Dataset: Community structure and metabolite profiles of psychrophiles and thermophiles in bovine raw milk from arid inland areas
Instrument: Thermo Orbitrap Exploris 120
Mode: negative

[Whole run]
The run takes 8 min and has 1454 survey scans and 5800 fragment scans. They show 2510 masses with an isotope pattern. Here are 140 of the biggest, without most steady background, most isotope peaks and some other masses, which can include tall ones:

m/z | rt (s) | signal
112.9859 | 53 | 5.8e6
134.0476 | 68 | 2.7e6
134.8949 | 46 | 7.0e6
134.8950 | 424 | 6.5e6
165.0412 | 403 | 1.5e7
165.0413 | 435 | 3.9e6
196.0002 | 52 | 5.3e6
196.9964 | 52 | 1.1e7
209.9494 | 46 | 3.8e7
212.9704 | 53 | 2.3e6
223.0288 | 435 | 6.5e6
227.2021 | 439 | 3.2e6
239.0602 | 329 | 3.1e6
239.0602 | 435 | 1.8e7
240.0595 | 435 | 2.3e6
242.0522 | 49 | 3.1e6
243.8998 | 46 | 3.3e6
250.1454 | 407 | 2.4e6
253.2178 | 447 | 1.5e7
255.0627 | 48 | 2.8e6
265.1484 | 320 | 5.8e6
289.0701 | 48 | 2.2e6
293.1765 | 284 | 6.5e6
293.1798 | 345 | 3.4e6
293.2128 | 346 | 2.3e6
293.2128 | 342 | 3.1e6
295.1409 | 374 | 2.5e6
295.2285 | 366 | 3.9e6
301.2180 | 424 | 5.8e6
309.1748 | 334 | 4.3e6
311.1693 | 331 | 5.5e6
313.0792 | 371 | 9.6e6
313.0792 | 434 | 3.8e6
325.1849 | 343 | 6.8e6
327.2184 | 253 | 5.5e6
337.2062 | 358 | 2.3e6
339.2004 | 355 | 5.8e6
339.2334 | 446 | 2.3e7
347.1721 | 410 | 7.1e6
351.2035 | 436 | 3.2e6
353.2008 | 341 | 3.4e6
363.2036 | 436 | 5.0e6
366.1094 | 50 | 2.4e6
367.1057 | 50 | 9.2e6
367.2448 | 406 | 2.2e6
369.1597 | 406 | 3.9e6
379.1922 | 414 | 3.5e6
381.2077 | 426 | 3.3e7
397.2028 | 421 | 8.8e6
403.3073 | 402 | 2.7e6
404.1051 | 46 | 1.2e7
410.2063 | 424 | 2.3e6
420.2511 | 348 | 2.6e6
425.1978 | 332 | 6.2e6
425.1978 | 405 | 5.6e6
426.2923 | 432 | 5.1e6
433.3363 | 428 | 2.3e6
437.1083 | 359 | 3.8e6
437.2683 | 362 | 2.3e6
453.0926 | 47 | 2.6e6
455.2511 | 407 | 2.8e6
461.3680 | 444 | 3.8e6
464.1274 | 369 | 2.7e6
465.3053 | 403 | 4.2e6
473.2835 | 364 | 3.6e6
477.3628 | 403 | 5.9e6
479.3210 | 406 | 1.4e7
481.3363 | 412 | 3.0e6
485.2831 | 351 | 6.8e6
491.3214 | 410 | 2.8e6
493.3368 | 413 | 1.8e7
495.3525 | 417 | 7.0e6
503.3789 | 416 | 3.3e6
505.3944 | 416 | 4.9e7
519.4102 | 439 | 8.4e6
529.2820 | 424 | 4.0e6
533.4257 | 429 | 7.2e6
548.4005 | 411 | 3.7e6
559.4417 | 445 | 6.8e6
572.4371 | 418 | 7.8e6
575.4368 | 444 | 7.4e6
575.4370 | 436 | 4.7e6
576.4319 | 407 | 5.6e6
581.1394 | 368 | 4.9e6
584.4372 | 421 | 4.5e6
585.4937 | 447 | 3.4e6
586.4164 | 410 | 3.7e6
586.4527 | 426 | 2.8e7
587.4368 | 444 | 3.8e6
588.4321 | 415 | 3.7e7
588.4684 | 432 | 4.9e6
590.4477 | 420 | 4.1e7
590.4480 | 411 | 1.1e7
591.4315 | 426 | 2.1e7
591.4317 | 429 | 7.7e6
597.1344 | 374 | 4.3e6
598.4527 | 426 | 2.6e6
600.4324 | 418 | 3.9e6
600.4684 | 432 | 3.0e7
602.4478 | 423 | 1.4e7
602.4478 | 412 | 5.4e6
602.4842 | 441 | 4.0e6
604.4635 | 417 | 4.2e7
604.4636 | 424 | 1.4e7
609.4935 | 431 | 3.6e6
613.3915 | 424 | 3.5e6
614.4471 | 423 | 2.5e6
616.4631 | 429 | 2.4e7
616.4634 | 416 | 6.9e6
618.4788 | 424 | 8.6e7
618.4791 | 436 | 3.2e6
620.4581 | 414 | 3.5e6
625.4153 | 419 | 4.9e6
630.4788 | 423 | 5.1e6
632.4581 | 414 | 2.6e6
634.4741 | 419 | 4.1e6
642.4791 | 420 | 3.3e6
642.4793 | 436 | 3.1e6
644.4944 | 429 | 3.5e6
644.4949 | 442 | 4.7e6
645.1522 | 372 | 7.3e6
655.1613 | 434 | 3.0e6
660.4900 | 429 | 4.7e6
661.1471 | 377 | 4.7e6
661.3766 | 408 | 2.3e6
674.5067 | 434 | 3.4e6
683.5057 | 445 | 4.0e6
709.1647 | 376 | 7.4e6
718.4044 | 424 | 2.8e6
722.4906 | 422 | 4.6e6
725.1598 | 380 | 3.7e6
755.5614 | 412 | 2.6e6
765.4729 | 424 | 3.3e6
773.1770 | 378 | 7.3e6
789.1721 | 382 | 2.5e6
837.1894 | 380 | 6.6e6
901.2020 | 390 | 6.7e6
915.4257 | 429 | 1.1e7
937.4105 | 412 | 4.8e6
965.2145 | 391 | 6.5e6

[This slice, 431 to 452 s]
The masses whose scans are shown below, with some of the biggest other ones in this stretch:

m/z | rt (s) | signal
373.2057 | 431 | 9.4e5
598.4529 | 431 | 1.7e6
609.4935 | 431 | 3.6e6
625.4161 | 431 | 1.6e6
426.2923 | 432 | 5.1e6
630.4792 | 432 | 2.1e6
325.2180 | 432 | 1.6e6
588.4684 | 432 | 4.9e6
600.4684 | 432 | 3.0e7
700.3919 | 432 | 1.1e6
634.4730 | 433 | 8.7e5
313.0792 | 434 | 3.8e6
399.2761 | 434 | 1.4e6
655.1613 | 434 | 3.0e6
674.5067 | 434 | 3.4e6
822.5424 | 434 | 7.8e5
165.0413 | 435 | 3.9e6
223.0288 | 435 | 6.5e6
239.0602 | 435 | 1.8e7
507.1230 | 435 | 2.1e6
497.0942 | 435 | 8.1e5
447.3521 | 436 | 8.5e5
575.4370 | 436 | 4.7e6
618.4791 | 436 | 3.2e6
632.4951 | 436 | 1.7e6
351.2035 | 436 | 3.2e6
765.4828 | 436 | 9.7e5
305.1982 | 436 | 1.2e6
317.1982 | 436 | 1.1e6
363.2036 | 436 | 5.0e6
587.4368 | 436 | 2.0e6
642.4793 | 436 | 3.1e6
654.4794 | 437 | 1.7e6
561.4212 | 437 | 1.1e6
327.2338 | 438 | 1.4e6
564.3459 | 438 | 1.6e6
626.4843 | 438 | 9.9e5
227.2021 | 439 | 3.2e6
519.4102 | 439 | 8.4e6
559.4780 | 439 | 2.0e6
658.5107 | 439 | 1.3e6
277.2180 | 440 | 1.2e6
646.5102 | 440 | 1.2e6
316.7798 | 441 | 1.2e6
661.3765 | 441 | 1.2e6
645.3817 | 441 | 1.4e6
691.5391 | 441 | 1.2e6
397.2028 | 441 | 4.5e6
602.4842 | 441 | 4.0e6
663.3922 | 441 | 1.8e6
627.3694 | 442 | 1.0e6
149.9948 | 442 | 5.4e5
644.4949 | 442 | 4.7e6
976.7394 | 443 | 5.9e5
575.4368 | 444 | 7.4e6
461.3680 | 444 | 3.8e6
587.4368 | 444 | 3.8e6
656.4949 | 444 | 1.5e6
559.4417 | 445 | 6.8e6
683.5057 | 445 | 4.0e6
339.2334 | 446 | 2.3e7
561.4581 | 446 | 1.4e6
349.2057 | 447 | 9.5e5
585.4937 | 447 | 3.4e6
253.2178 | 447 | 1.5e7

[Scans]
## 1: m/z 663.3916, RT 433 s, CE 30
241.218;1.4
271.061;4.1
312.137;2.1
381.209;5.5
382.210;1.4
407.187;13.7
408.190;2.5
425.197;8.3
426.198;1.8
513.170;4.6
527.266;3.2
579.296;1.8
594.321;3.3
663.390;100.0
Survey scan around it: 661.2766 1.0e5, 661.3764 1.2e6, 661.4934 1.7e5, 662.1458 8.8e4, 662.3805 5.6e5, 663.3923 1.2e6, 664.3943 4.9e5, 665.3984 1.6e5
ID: Peaks explained: 425.197 C25H29O6-, 407.187 C25H27O5-, 381.209 C24H29O4-. Likely formula C40H56O8 ([M-H]-, ion C40H55O8-). Confidence 0.74.

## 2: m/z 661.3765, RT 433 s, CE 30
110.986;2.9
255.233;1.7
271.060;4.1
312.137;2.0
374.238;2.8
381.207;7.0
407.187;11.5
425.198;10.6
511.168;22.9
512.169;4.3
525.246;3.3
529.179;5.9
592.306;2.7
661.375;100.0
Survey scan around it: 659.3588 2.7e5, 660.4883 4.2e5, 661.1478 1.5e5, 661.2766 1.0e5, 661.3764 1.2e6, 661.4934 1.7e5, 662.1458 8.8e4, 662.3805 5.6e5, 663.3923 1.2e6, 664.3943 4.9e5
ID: Best ion formula, uncertain: C40H53O8-.

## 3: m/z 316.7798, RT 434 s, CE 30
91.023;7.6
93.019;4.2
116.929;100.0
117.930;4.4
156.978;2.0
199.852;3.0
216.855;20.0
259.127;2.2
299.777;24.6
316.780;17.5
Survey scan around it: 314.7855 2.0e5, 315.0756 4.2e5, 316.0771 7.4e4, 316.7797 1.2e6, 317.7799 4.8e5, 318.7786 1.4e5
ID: Reads as inorganic or metal-containing ion. Confidence 0.80.

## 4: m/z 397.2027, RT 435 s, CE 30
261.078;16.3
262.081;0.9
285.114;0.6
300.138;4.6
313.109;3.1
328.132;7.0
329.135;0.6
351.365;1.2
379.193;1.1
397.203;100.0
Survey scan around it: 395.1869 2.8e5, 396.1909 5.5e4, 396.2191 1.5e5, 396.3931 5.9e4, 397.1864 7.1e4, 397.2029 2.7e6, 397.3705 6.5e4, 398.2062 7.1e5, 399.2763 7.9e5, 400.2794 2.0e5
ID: Fragments: 313.109 C18H17O5-, 261.078 C14H13O5-. Composition C24H29O5-; not identified further. Confidence 0.98.

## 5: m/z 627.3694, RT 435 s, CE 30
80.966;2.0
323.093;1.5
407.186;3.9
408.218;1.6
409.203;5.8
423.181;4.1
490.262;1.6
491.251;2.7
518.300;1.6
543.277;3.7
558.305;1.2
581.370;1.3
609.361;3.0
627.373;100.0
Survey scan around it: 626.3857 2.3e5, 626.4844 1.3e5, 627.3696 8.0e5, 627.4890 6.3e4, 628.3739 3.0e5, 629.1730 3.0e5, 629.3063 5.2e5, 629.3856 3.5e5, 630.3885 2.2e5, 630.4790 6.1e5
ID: Assigned ions: 543.277 C34H39O6-, 423.181 C25H27O6-, 409.203 C25H29O5-, 407.186 C25H27O5-. Likely formula C40H52O6 ([M-H]-, ion C40H51O6-). Confidence 0.71.

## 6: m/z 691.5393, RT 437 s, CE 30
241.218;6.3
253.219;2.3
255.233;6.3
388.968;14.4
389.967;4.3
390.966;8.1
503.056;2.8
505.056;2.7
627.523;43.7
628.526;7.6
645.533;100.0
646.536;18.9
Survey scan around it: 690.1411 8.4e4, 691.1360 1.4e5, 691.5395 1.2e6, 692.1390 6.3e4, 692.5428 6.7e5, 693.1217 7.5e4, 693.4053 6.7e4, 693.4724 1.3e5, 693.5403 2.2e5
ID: Reads as inorganic or metal-containing ion. Confidence 0.80.

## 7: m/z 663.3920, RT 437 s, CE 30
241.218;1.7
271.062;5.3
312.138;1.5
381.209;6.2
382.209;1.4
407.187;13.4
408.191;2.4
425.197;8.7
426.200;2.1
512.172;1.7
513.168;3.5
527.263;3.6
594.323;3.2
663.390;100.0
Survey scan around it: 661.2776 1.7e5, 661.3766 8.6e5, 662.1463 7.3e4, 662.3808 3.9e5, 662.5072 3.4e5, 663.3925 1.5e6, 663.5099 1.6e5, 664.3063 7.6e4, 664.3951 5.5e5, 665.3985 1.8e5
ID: Assigned product ions: 425.197 C25H29O6-, 407.187 C25H27O5-, 381.209 C24H29O4-. Likely formula C40H56O8 ([M-H]-, ion C40H55O8-). Confidence 0.74.

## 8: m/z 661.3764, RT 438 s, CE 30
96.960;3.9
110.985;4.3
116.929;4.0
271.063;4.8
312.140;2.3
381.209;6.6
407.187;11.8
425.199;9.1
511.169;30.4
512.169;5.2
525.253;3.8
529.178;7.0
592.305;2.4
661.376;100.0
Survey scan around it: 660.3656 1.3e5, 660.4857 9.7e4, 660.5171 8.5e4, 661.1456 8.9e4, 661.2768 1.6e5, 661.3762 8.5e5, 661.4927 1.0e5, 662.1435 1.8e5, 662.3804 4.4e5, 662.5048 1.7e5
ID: Assigned ions: 425.199 C25H29O6-, 407.187 C25H27O5-. Best ion formula, uncertain: C40H53O8-.

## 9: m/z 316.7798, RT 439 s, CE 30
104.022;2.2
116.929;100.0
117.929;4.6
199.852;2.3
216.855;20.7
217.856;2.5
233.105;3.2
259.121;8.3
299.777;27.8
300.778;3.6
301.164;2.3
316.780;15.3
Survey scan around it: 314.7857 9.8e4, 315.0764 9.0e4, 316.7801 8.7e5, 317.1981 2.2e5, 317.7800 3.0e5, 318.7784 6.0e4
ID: Reads as inorganic or metal-containing ion. Confidence 0.80.

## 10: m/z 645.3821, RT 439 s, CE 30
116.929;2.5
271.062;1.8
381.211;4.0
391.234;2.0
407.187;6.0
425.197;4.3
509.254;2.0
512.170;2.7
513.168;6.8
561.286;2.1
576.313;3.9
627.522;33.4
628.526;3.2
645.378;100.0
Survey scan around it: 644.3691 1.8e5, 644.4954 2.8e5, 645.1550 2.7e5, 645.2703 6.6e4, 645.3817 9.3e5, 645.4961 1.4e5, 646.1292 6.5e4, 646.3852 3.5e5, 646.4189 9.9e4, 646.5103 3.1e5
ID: Best ion formula, uncertain: C40H53O7-. Another ion of the same compound would help confirm this.

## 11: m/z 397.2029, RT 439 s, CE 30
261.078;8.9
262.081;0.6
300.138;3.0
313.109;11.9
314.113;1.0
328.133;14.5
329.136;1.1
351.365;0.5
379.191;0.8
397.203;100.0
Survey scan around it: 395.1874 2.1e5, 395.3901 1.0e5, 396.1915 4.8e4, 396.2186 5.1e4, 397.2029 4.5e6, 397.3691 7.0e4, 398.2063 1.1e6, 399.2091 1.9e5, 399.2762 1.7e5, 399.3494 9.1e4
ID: Fragment formulas: 313.109 C18H17O5-, 261.078 C14H13O5-. Composition C24H29O5-; not identified further. Confidence 0.98.

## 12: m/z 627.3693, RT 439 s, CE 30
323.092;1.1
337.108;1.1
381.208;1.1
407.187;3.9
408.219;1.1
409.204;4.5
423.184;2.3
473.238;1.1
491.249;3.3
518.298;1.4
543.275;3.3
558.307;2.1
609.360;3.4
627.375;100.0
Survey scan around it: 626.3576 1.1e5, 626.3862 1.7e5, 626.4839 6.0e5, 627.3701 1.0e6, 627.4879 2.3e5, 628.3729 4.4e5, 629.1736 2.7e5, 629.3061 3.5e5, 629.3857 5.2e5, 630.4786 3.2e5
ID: Assigned product ions: 409.204 C25H29O5-, 407.187 C25H27O5-. Likely formula C40H52O6 ([M-H]-, ion C40H51O6-). Confidence 0.72.

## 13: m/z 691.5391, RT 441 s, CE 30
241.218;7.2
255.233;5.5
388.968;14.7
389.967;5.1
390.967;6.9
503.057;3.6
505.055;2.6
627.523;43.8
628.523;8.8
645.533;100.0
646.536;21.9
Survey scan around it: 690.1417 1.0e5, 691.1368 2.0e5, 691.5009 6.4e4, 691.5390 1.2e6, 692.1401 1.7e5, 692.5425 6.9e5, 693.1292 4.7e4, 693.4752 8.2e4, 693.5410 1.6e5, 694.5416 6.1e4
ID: Reads as inorganic or metal-containing ion. Confidence 0.80.

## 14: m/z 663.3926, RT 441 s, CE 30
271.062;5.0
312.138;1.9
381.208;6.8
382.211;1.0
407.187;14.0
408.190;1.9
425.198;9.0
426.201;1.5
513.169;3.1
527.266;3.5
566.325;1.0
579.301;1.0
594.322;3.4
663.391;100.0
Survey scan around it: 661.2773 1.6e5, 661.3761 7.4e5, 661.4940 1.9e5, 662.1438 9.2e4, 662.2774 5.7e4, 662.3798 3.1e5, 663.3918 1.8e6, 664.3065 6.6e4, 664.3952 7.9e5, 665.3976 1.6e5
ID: Fragments: 425.198 C25H29O6-, 407.187 C25H27O5-. Likely formula C40H56O8 ([M-H]-, ion C40H55O8-). Confidence 0.74.

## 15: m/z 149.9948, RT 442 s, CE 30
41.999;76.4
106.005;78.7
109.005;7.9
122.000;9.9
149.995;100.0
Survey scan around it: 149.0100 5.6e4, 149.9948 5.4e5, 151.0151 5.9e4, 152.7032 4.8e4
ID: Assigned ions: 122.000 C4N3O2-, 106.005 C4N3O-. Likely formula C5HN3O3 ([M-H]-, ion C5N3O3-). Confidence 0.82.
Structure candidates for C5HN3O3 [M-H]-, most likely first: [1,3]oxazolo[5,4-d]pyrimidine-2,5-dione, O=C1N=CC2=NC(=O)OC2=N1, p=16% | pyrrolo[3,4-d]imidazole-2,4,6-trione, O=c1nc2c(=O)[nH]c(=O)c-2n1, p=6% | other, p=78%

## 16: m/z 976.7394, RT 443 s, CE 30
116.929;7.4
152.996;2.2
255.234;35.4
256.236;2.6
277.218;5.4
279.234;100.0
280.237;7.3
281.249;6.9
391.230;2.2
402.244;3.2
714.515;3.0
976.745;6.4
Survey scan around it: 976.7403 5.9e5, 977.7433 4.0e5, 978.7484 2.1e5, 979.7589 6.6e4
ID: Fragments: 281.249 C18H33O2-, 279.234 C18H31O2-, 277.218 C18H29O2-, 255.234 C16H31O2-. Likely formula C57H104NO9P ([M-H]-, ion C57H103NO9P-). Confidence 0.97.

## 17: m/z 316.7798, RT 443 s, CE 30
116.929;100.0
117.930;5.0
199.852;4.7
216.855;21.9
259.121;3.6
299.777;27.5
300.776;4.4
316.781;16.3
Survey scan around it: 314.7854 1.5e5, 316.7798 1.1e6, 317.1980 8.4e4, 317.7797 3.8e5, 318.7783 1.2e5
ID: Reads as inorganic or metal-containing ion. Confidence 0.80.

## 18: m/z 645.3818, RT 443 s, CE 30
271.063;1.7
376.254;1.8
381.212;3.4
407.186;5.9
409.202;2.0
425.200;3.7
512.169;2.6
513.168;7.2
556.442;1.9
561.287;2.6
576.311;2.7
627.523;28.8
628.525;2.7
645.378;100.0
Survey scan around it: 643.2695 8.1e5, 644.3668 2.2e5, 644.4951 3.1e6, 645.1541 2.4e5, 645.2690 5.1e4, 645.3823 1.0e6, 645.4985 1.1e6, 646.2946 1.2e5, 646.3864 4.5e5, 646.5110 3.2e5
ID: Best ion formula, uncertain: C40H53O7-. Another ion of the same compound would help confirm this. The spectrum may be mixed.

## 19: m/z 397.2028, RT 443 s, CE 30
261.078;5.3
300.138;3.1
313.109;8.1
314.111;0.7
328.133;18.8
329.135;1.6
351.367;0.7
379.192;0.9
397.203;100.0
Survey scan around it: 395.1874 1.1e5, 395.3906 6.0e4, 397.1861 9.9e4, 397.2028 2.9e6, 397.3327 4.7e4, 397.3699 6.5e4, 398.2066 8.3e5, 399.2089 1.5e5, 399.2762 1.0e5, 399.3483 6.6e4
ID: Fragments: 313.109 C18H17O5-, 261.078 C14H13O5-. Composition C24H29O5-; not identified further. Confidence 0.98.

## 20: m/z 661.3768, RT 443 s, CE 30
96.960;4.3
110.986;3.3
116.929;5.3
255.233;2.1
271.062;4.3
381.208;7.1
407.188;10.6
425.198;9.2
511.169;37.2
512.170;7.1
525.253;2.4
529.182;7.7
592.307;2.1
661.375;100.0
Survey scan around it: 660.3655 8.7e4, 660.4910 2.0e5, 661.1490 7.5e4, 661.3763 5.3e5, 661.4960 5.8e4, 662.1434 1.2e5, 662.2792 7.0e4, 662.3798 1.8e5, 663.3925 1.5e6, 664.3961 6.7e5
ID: Fragment formulas: 425.198 C25H29O6-, 407.188 C25H27O5-, 381.208 C24H29O4-, 271.062 C15H11O5-. Best ion formula, uncertain: C40H53O8-.

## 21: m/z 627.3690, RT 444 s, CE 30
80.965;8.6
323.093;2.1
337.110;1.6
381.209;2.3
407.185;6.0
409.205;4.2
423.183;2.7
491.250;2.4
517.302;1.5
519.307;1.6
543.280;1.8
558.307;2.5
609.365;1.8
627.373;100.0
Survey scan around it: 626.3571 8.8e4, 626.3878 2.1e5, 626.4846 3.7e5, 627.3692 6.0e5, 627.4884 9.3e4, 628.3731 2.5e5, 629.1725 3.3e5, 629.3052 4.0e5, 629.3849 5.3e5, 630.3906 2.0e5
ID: Best ion formula, uncertain: C40H51O6-. This scan alone may not settle the call.

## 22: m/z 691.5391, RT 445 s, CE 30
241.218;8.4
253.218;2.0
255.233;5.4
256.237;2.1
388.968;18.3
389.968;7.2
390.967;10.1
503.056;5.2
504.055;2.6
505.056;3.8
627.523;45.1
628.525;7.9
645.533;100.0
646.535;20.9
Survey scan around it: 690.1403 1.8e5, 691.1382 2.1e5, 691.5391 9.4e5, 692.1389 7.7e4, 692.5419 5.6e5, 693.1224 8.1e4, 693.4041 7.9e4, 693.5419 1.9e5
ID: Reads as inorganic or metal-containing ion. Confidence 0.80.

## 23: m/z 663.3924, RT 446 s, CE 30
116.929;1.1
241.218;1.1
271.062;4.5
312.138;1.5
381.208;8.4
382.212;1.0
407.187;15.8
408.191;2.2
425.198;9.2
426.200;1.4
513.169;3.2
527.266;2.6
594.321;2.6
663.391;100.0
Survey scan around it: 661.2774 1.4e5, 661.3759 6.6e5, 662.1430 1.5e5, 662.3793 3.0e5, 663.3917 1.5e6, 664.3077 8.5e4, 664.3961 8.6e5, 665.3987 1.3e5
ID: Fragment formulas: 425.198 C25H29O6-, 407.187 C25H27O5-. Likely formula C40H56O8 ([M-H]-, ion C40H55O8-). Confidence 0.74.

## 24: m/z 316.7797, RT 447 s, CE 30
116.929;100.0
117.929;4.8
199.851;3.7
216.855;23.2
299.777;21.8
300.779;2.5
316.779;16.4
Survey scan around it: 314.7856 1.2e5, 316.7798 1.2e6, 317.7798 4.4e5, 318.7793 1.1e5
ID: Reads as inorganic or metal-containing ion. Confidence 0.80.

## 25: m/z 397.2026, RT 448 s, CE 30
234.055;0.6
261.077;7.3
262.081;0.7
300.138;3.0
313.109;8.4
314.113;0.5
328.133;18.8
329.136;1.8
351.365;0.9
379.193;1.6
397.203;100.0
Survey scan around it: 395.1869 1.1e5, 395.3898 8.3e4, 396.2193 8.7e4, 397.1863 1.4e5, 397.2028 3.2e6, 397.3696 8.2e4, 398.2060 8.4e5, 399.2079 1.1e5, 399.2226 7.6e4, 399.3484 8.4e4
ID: Assigned product ions: 379.193 C24H27O4-, 313.109 C18H17O5-, 261.077 C14H13O5-. Composition C24H29O5-; not identified further. Confidence 0.98.

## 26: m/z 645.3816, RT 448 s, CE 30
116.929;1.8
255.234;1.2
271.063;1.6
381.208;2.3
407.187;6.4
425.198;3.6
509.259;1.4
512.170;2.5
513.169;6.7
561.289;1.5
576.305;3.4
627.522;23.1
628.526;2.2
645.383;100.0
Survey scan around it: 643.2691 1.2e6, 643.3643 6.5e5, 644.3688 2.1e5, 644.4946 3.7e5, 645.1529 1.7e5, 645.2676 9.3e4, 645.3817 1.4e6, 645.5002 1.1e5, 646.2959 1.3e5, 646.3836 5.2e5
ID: Best ion formula, uncertain: C40H53O7-. Another ion of the same compound would help confirm this.

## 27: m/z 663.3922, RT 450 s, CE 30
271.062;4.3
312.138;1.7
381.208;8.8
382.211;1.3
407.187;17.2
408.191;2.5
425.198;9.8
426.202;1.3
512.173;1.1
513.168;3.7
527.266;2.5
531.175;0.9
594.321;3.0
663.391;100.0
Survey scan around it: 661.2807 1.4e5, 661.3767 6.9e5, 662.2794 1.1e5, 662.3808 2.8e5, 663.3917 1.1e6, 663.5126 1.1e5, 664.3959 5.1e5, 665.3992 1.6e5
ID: Fragment formulas: 425.198 C25H29O6-, 407.187 C25H27O5-, 381.208 C24H29O4-. Best ion formula, uncertain: C40H55O8-. Confidence 0.82.

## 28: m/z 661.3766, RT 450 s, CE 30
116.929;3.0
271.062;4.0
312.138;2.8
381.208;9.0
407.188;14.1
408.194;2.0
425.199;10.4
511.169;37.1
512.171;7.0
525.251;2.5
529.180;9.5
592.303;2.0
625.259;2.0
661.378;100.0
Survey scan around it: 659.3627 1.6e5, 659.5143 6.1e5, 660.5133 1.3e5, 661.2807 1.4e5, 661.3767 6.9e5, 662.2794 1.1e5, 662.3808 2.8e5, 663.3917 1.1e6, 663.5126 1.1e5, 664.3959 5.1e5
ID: Fragments: 425.199 C25H29O6-, 407.188 C25H27O5-, 381.208 C24H29O4-, 271.062 C15H11O5-. Best ion formula, uncertain: C40H53O8-.

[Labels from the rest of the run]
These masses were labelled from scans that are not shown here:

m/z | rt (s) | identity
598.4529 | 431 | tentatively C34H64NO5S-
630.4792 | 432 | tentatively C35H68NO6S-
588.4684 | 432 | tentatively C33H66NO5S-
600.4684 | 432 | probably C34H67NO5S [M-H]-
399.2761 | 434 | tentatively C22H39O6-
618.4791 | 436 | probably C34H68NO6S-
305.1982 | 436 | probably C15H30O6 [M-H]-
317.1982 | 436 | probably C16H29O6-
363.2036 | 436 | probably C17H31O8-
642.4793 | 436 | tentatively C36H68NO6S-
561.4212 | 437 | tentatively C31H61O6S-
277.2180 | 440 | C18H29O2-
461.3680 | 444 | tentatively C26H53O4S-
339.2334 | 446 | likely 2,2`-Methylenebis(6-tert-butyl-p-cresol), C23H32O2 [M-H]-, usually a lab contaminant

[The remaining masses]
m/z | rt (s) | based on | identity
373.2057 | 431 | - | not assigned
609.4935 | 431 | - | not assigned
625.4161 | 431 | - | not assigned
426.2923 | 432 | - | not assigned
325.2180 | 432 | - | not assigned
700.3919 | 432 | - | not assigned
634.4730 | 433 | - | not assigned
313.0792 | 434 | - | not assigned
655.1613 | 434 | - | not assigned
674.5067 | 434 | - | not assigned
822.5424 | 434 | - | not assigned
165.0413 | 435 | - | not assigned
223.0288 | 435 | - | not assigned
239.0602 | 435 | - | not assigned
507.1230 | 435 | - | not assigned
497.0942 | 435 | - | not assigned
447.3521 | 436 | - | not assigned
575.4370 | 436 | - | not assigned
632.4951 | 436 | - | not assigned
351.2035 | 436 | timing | probably [M+HCOO]- of the molecule that gives 305.1982 (C15H30O6)
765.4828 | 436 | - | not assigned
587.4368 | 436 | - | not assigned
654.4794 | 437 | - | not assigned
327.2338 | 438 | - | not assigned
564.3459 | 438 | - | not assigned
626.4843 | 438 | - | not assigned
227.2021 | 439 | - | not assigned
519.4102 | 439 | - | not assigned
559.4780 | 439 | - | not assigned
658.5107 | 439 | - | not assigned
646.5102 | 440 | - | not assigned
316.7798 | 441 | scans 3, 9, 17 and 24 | probably an inorganic or metal-containing ion
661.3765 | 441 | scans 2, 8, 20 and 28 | tentatively C40H53O8-
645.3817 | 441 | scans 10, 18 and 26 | tentatively C40H53O7-
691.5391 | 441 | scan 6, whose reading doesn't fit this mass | not assigned
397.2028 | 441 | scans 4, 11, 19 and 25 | C24H29O5-
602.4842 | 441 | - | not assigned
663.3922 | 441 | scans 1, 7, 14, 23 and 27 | probably C40H56O8 [M-H]-
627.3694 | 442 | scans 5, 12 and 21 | probably C40H52O6 [M-H]-
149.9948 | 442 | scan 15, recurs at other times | probably C5HN3O3 [M-H]- (perhaps background, or a peak's tail)
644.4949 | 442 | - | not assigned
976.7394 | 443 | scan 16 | probably C57H104NO9P [M-H]-
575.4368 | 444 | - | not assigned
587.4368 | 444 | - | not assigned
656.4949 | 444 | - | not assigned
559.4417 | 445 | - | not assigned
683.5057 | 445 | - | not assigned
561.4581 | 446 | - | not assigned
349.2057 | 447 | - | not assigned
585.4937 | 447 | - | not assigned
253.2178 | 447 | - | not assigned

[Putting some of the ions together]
- At 436 s, 2 masses probably come from one molecule, C15H30O6: 305.1982 [M-H]- and 351.2035 [M+HCOO]-.